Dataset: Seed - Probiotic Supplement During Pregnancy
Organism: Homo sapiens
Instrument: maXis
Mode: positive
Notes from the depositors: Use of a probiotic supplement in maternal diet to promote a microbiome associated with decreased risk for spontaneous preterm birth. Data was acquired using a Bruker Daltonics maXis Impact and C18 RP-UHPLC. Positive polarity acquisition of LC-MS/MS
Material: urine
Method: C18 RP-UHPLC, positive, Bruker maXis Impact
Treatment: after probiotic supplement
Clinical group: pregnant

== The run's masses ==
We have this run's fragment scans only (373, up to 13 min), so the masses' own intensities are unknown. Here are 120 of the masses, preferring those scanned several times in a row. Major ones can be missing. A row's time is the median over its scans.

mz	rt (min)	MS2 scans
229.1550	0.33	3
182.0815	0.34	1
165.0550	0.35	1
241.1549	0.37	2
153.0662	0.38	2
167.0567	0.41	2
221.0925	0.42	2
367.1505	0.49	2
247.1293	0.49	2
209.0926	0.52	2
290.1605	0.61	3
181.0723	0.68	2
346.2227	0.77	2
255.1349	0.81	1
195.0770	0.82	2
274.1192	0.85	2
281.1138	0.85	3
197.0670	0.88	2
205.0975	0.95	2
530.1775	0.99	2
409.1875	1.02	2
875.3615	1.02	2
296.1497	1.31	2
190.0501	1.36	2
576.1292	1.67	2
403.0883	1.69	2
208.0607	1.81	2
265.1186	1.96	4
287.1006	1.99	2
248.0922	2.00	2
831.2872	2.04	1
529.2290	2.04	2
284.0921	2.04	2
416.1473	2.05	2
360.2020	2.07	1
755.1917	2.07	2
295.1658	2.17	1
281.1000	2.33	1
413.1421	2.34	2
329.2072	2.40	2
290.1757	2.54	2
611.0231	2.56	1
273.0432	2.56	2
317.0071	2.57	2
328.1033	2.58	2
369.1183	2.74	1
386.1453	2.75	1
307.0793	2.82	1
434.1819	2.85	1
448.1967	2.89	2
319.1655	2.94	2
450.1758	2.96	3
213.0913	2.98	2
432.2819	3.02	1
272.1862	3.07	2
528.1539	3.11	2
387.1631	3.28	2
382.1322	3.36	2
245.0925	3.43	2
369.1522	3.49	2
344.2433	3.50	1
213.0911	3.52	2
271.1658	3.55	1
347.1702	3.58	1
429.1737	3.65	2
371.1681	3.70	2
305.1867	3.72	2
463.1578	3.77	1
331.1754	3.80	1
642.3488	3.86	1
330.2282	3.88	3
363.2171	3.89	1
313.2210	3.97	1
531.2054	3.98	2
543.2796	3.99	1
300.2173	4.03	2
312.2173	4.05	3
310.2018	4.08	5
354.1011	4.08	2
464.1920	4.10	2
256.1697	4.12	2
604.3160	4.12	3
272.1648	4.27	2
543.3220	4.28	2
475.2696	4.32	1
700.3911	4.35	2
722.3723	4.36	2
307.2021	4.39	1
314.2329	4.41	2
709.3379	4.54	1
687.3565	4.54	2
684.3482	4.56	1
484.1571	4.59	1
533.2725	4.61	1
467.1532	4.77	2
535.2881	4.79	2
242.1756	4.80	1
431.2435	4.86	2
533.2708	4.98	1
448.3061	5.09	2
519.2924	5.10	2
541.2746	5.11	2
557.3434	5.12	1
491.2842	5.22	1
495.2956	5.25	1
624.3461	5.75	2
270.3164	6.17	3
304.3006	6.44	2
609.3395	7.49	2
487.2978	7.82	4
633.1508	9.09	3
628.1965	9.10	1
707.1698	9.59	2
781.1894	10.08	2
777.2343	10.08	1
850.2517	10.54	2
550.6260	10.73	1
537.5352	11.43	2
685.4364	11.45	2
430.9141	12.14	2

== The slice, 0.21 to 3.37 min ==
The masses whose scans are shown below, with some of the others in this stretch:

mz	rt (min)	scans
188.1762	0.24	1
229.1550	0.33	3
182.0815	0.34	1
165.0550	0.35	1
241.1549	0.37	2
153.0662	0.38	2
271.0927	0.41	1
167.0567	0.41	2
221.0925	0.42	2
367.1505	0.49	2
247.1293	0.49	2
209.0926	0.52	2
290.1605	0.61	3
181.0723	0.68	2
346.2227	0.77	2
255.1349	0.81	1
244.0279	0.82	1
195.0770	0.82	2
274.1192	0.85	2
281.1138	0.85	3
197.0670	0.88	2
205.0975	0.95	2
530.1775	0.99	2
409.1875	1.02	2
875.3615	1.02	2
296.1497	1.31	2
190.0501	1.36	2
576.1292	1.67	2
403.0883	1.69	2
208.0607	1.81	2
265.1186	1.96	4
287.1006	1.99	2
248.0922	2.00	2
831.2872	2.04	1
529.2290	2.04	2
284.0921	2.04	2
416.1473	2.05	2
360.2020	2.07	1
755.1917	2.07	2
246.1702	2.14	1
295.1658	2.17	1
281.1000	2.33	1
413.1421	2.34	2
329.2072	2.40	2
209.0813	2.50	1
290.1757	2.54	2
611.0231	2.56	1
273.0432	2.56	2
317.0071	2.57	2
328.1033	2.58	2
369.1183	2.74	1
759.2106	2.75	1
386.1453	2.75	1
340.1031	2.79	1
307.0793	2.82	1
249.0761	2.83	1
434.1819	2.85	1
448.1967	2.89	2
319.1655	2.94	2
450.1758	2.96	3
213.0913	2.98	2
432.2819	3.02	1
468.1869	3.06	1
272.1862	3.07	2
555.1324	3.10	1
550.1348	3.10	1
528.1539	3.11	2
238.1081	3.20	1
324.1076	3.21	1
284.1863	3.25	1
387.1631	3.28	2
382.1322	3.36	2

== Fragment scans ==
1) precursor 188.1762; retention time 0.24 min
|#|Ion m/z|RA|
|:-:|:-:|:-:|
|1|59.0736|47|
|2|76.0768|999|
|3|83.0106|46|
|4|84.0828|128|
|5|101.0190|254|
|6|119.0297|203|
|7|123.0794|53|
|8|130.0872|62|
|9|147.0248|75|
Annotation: Tentative composition C9H22N3O+. The call may need more than this one scan.
Ranked candidates: N1-Acetylspermidine, CC(=O)NCCCNCCCCN as [M+H]+ (15%) | C[N+](C)(C)CC(=O)NCCCCN as [M]+ (in silico) (6%) | none of these (79%)
Annotated peaks: 76.0768: C3H10NO+

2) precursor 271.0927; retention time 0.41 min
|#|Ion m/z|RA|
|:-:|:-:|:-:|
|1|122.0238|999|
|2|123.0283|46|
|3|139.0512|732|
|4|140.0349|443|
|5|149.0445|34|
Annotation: C11H15N2O6+; most likely C11H14N2O6 as [M+H]+. No structure assigned.
Ranked candidates for C11H14N2O6 [M+H]+: NC(=O)c1cccn(C2OC(CO)C(O)C2O)c1=O (25%) | 1 Beta-ribofuranosylpyridin-4-one 3-carboxamide, NC(=O)c1cn(C2OC(CO)C(O)C2O)ccc1=O (7%) | none of these (68%)
Annotated peaks: 122.0238: C6H4NO2+ | 139.0512: C6H7N2O2+ | 140.0349: C6H6NO3+

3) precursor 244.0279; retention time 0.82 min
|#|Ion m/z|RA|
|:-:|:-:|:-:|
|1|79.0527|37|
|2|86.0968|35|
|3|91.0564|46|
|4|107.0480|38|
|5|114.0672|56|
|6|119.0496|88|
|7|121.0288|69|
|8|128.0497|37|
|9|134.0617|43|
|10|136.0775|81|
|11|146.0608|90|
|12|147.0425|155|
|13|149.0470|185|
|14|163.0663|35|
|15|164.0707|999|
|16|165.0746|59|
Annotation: C9H10NO5S+; most likely C9H9NO5S as [M+H]+. No structure assigned. Class: Organic sulfuric acids and derivatives.
Annotated peaks: 119.0496: C8H7O+ | 121.0288: C7H5O2+ | 146.0608: C9H8NO+ | 149.0470: C8H7NO2+• | 164.0707: C9H10NO2+

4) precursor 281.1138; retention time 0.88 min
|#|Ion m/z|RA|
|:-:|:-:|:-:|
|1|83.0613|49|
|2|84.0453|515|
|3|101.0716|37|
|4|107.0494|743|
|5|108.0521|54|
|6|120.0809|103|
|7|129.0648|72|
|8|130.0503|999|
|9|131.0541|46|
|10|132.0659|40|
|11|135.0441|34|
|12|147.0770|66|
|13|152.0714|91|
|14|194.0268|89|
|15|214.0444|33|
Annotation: C13H17N2O5+; most likely C13H16N2O5 as [M+H]+. No structure assigned.
Ranked candidates for C13H16N2O5 [M+H]+: NC(=O)CCC(NC(=O)Cc1ccc(O)cc1)C(=O)O (in silico) (21%) | 3-hydroxyphenylacetoylglutamine, NC(=O)CCC(NC(=O)Cc1cccc(O)c1)C(=O)O (8%) | none of these (71%)
Annotated peaks: 83.0613: C4H7N2+ | 84.0453: C4H6NO+ | 107.0494: C7H7O+ | 120.0809: C8H10N+ | 130.0503: C5H8NO3+ | 147.0770: C5H11N2O3+ | 152.0714: C8H10NO2+

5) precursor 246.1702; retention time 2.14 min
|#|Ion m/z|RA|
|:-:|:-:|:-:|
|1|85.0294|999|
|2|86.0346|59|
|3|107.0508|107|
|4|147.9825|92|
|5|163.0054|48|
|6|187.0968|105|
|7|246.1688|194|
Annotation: The ion is C12H24NO4+.
Annotated peaks: 85.0294: C4H5O2+ | 187.0968: C9H15O4+ | 246.1688: C12H24NO4+ precursor

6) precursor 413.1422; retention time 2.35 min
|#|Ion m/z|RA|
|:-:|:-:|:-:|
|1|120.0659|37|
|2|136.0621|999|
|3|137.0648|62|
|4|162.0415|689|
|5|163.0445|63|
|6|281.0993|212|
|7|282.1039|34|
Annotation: Neutral formula C15H20N6O8 ([M+H]+); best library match N6-Threonylcarbamoyladenosine, SMILES CC(O)C(NC(=O)Nc1ncnc2c1ncn2C1OC(CO)C(O)C1O)C(=O)O.
Annotated peaks: 120.0659: C4H10NO3+ (*NC(C(=O)O)C(C)O) | 136.0621: C5H6N5+ protonated adenine | 162.0415: C6H4N5O+

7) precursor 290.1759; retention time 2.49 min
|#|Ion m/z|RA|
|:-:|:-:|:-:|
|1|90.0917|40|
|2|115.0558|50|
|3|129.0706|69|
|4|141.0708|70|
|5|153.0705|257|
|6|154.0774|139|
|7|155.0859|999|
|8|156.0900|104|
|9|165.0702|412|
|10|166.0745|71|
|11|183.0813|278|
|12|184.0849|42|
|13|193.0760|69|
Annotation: Tentative composition C17H24NO3+.
Annotated peaks: 129.0706: C10H9+ | 141.0708: C11H9+ | 153.0705: C12H9+ | 154.0774: C12H10+• | 155.0859: C12H11+

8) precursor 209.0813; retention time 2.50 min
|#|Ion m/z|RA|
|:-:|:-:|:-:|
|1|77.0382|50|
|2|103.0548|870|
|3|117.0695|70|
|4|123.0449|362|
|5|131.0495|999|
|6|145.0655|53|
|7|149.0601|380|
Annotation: The ion is C11H13O4+.
Annotated peaks: 77.0382: C6H5+ | 103.0548: C8H7+ | 117.0695: C9H9+ | 123.0449: C7H7O2+ | 131.0495: C9H7O+ | 145.0655: C10H9O+ | 149.0601: C9H9O2+

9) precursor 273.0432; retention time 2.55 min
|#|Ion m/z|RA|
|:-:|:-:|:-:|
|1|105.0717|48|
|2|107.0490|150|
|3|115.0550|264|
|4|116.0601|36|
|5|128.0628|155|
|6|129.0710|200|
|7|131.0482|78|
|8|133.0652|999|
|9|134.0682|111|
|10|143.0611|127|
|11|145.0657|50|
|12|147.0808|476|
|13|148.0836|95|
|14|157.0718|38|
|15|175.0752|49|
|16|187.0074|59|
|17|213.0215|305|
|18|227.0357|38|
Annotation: The ion is C11H13O6S+.
Annotated peaks: 107.0490: C7H7O+ | 115.0550: C9H7+ | 128.0628: C10H8+• | 129.0710: C10H9+ | 133.0652: C9H9O+ | 145.0657: C10H9O+ | 147.0808: C10H11O+ | 175.0752: C11H11O2+ | 187.0074: C7H7O4S+ | 213.0215: C9H9O4S+

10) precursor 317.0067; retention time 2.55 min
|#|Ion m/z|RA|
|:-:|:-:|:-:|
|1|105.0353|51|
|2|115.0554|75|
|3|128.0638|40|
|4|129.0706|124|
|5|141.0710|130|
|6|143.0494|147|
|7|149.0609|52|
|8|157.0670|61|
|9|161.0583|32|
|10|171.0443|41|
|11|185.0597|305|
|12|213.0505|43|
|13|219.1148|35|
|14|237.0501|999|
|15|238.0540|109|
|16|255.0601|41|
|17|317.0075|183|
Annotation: Neutral losses: SO3 to 237.0501.

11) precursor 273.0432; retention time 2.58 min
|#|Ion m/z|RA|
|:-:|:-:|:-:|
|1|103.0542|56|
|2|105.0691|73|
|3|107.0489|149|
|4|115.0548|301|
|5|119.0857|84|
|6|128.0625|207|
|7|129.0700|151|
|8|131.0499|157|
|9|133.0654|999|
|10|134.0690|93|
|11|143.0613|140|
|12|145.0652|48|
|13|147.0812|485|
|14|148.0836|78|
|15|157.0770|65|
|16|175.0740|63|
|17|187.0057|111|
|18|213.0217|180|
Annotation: The ion is C11H13O6S+.
Annotated peaks: 103.0542: C8H7+ | 107.0489: C7H7O+ | 115.0548: C9H7+ | 119.0857: C9H11+ | 128.0625: C10H8+• | 129.0700: C10H9+ | 131.0499: C9H7O+ | 133.0654: C9H9O+ | 145.0652: C10H9O+ | 147.0812: C10H11O+ | 187.0057: C7H7O4S+ | 213.0217: C9H9O4S+

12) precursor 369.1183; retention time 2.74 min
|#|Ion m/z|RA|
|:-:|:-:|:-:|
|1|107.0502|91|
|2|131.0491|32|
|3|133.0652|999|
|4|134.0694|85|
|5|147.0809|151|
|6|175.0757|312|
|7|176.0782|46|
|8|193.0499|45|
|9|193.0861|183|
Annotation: The ion is C17H21O9+.
Ranked candidates: 5-(3'-hydroxyphenyl)-gamma-valerolactone-3'-O-glucuronide, O=C1CCC(Cc2cccc(OC3OC(C(=O)O)C(O)C(O)C3O)c2)O1 as [M+H]+ (19%) | 5-(4'-hydroxyphenyl)-gamma-valerolactone 4'-glucuronide, O=C1CCC(Cc2ccc(OC3OC(C(=O)O)C(O)C(O)C3O)cc2)O1 as [M+H]+ (8%) | O=C(CCC(O)Cc1cccc(O)c1)OC1OC(C(=O)O)C(O)C(O)C1O as [M+H-H2O]+ (4%) | none of these (69%)
Annotated peaks: 107.0502: C7H7O+ | 133.0652: C9H9O+ | 147.0809: C10H11O+ | 175.0757: C11H11O2+ | 193.0499: C10H9O4+ | 193.0861: C11H13O3+

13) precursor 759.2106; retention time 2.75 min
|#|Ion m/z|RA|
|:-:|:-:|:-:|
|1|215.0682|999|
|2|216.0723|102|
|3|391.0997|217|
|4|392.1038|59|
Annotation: Tentative composition C34H40NaO18+. This ion alone may not settle the call.
Annotated peaks: 215.0682: C11H12NaO3+

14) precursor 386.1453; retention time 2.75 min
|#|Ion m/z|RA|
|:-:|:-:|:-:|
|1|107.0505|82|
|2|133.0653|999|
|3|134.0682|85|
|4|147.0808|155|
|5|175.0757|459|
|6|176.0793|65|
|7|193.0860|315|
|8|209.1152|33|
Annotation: C17H24NO9+; most likely C17H20O9 as [M+NH4]+. No structure assigned.
Annotated peaks: 107.0505: C7H7O+ | 133.0653: C9H9O+ | 147.0808: C10H11O+ | 175.0757: C11H11O2+ | 193.0860: C11H13O3+

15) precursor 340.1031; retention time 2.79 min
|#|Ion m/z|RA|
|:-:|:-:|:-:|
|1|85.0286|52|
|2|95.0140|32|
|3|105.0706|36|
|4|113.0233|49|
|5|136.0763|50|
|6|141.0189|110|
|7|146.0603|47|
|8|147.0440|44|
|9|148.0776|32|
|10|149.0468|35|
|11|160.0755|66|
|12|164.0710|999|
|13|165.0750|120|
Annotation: C15H18NO8+; most likely C15H17NO8 as [M+H]+. No structure assigned.
Annotated peaks: 85.0286: C4H5O2+ | 113.0233: C5H5O3+ | 136.0763: C8H10NO+ | 141.0189: C6H5O4+ | 146.0603: C9H8NO+ | 147.0440: C9H7O2+ | 160.0755: C10H10NO+ | 164.0710: C9H10NO2+

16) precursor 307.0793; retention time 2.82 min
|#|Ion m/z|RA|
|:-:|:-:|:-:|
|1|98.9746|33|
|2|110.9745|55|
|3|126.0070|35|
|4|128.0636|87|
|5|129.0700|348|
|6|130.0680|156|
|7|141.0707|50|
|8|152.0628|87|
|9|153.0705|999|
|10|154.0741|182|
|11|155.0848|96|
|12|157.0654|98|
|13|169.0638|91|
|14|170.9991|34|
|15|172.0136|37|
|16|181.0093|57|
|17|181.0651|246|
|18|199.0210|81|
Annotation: [M+Na]+ of C13H16O7; probably P-cresol glucuronide, Cc1ccc(OC2OC(C(=O)O)C(O)C(O)C2O)cc1 or a near isomer. This ion alone may not settle the call.
Annotated peaks: 129.0700: C10H9+ | 141.0707: C11H9+ | 153.0705: C12H9+ | 157.0654: C11H9O+ | 169.0638: C10H10NaO+ | 199.0210: C6H8NaO6+

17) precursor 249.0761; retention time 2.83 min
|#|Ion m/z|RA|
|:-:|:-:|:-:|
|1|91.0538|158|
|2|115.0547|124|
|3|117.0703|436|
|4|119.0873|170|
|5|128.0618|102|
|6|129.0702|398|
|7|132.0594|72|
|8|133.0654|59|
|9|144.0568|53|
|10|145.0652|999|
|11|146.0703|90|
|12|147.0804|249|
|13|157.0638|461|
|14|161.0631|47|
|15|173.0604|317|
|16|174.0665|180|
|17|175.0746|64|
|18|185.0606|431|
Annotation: C13H13O5+; most likely C13H12O5 as [M+H]+. No structure assigned.
Annotated peaks: 91.0538: C7H7+ | 115.0547: C9H7+ | 117.0703: C9H9+ | 128.0618: C10H8+• | 129.0702: C10H9+ | 133.0654: C9H9O+ | 145.0652: C10H9O+ | 147.0804: C10H11O+ | 173.0604: C11H9O2+ | 185.0606: C12H9O2+

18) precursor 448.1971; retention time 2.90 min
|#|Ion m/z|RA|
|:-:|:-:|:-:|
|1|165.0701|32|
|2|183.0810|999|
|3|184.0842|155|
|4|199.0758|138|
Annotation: Tentative composition C23H30NO8+.
Annotated peaks: 183.0810: C13H11O+ | 199.0758: C13H11O2+

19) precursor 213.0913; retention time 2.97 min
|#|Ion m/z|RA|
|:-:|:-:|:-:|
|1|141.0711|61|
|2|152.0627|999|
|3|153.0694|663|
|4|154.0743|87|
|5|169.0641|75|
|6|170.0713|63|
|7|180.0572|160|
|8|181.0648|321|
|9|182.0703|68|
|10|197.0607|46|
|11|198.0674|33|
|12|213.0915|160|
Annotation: The ion is C14H13O2+.
Annotated peaks: 141.0711: C11H9+ | 152.0627: C12H8+• | 153.0694: C12H9+ | 180.0572: C13H8O+• | 181.0648: C13H9O+ | 197.0607: C13H9O2+ | 213.0915: C14H13O2+ precursor

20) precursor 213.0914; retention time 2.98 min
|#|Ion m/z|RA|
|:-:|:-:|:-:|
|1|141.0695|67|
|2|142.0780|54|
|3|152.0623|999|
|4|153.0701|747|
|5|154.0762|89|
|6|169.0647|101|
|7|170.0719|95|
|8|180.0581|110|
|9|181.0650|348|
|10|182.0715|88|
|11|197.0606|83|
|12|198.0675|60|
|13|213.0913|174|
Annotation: The ion is C14H13O2+. Class: Phenols.
Annotated peaks: 141.0695: C11H9+ | 152.0623: C12H8+• | 153.0701: C12H9+ | 169.0647: C12H9O+ | 180.0581: C13H8O+• | 181.0650: C13H9O+ | 197.0606: C13H9O2+ | 213.0913: C14H13O2+ precursor

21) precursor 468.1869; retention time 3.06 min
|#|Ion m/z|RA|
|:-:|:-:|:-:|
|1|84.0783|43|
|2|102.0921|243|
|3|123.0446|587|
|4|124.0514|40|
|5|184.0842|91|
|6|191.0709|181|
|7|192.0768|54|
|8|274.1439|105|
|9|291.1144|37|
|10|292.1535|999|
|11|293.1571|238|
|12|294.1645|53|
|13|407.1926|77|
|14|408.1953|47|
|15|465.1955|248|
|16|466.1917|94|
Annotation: Low-mass fragments fit 123.0446 C7H7O2+, 102.0921 C5H12NO+.

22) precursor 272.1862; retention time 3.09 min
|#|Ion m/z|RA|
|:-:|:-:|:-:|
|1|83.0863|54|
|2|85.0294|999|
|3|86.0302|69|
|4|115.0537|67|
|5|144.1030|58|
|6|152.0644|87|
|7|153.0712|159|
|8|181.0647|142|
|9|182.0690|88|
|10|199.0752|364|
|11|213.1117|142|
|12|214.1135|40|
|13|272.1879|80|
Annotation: Lipid: CAR 7:1 (C14H25NO4, [M+H]+).
Annotated peaks: 83.0863: C6H11+ | 85.0294: C4H5O2+ | 115.0537: C9H7+ | 144.1030: C7H14NO2+ | 272.1879: C14H26NO4+ precursor

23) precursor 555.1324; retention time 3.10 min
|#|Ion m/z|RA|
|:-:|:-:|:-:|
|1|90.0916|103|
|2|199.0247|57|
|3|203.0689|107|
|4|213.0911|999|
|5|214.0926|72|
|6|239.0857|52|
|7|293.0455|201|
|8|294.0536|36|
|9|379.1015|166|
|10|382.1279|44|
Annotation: Neutral losses: C6H8O6 to 379.1015. Low-mass fragments fit 90.0916 C4H12NO+.

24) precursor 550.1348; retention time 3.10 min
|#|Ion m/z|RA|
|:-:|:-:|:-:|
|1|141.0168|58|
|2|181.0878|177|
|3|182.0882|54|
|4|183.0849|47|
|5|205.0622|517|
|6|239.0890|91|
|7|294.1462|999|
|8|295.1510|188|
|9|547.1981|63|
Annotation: Level 4: C22H25FN7O5S2+.

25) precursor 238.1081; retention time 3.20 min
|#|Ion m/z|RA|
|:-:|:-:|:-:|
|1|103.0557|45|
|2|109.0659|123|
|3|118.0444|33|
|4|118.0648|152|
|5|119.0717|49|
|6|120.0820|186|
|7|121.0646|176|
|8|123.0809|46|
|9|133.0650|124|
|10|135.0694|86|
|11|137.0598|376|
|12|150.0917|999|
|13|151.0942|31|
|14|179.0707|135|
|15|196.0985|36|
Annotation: C12H16NO4+; most likely C12H15NO4 as [M+H]+. No structure assigned.
Annotated peaks: 109.0659: C7H9O+ | 118.0648: C8H8N+ | 120.0820: C8H10N+ | 121.0646: C8H9O+ | 123.0809: C8H11O+ | 133.0650: C9H9O+ | 137.0598: C8H9O2+ | 150.0917: C9H12NO+ | 179.0707: C10H11O3+

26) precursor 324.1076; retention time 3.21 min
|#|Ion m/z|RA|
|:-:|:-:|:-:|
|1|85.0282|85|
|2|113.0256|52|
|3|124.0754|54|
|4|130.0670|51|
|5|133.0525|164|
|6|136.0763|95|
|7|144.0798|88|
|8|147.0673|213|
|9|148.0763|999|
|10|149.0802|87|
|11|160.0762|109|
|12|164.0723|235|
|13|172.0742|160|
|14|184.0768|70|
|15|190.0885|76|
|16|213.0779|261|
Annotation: Neutral losses: C6H8O6 to 148.0763. Low-mass fragments fit 147.0673 C7H7N4+, 136.0763 C8H10NO+, 85.0282 C4H5O2+.

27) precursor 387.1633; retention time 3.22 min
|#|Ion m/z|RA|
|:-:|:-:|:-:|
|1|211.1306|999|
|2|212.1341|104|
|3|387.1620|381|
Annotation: C16H28NaO9+; most likely C16H28O9 as [M+Na]+. No structure assigned.
Annotated peaks: 211.1306: C10H20NaO3+ | 387.1620: C16H28NaO9+ precursor

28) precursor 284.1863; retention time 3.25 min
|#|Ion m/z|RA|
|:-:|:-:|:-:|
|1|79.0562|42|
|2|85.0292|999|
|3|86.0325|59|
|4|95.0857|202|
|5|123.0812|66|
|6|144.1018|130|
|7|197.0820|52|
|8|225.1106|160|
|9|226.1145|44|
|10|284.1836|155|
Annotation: The ion is C15H26NO4+.
Annotated peaks: 85.0292: C4H5O2+ | 95.0857: C7H11+ | 123.0812: C8H11O+ | 144.1018: C7H14NO2+ | 197.0820: C10H13O4+ | 284.1836: C15H26NO4+ precursor

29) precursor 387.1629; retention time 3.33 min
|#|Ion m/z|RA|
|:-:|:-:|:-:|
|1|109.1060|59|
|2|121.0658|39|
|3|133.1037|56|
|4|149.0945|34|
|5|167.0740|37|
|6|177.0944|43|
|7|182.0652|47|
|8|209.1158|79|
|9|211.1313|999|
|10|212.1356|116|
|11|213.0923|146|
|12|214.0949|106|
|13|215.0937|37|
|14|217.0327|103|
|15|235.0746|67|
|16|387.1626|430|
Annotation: C16H28NaO9+; most likely C16H28O9 as [M+Na]+. No structure assigned.
Annotated peaks: 209.1158: C10H18NaO3+ | 211.1313: C10H20NaO3+ | 213.0923: C14H13O2+ | 217.0327: C6H10NaO7+ | 387.1626: C16H28NaO9+ precursor

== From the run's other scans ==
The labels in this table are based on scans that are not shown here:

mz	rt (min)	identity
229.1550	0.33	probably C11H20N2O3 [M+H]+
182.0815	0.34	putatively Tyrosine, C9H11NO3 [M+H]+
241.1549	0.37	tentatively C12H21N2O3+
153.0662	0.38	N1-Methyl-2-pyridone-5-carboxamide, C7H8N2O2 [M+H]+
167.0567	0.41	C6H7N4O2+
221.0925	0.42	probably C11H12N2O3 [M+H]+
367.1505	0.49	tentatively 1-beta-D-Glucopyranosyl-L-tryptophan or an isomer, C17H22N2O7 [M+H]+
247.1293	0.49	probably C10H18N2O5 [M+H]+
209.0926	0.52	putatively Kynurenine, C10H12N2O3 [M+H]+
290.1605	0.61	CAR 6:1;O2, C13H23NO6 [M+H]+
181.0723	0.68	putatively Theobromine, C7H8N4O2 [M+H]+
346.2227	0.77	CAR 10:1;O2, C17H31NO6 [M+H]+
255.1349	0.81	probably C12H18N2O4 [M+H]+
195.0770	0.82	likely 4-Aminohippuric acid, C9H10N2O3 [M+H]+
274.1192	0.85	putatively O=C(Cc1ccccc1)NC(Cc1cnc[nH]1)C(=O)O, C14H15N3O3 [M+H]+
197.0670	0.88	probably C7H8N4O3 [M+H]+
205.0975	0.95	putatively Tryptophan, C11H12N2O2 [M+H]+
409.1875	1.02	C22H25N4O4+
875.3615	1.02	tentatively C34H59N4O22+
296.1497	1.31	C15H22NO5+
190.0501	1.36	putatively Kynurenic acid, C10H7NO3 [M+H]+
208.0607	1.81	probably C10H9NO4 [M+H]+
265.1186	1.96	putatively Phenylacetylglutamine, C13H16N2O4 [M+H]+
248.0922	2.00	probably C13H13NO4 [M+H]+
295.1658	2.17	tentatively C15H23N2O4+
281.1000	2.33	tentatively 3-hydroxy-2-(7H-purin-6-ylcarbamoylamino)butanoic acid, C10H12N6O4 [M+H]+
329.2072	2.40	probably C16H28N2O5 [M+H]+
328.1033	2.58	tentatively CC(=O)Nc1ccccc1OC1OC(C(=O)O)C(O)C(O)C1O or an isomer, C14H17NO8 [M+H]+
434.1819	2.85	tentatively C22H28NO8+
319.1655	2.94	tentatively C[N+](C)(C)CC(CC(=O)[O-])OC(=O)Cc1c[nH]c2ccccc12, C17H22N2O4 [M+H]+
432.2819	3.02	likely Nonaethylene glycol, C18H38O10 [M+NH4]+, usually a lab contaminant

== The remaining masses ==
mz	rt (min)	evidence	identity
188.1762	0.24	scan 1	tentatively C9H22N3O+
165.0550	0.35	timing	probably [M+H-NH3]+ of the molecule that gives 182.0815 (putatively Tyrosine)
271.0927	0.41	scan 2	probably C11H14N2O6 [M+H]+
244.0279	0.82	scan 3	probably C9H9NO5S [M+H]+
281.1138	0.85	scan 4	probably C13H16N2O5 [M+H]+
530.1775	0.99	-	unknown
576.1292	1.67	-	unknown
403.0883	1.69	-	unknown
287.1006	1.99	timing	probably [M+Na]+ of the molecule that gives 265.1186 (putatively Phenylacetylglutamine)
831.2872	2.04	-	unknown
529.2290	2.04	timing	probably [2M+H]+ of the molecule that gives 265.1186 (putatively Phenylacetylglutamine)
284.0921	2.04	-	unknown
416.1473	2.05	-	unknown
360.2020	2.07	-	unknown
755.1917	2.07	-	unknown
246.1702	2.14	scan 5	C12H24NO4+
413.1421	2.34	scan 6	putatively N6-Threonylcarbamoyladenosine, C15H20N6O8 [M+H]+
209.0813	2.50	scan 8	C11H13O4+
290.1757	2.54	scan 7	tentatively C17H24NO3+
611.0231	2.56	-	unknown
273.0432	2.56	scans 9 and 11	C11H13O6S+
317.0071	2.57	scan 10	unknown
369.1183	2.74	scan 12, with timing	probably [M+H]+ of the molecule that gives 386.1453 (C17H20O9)
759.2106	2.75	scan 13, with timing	probably [2M+Na]+ of the molecule that gives 386.1453 (C17H20O9)
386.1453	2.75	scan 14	probably C17H20O9 [M+NH4]+
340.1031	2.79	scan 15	probably C15H17NO8 [M+H]+
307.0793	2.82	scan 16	likely P-cresol glucuronide or an isomer, C13H16O7 [M+Na]+
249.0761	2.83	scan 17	probably C13H12O5 [M+H]+
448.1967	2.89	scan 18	tentatively C23H30NO8+
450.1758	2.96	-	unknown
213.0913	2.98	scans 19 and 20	C14H13O2+
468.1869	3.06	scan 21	unknown
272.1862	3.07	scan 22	CAR 7:1, C14H25NO4 [M+H]+
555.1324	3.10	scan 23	unknown
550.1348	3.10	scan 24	C22H25FN7O5S2+
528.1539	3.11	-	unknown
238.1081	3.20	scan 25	probably C12H15NO4 [M+H]+
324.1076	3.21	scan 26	unknown
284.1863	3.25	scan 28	C15H26NO4+
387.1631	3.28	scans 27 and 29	probably C16H28O9 [M+Na]+
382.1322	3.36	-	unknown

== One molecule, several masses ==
- At 0.34 min, 2 masses probably come from one molecule, putatively Tyrosine (C9H11NO3): 182.0815 [M+H]+ and 165.0550 [M+H-NH3]+.
- At 1.96 min, 3 masses probably come from one molecule, putatively Phenylacetylglutamine (C13H16N2O4): 265.1186 [M+H]+, 287.1006 [M+Na]+ and 529.2290 [2M+H]+.
- At 2.75 min, 3 masses probably come from one molecule, C17H20O9: 386.1453 [M+NH4]+, 369.1183 [M+H]+ and 759.2106 [2M+Na]+.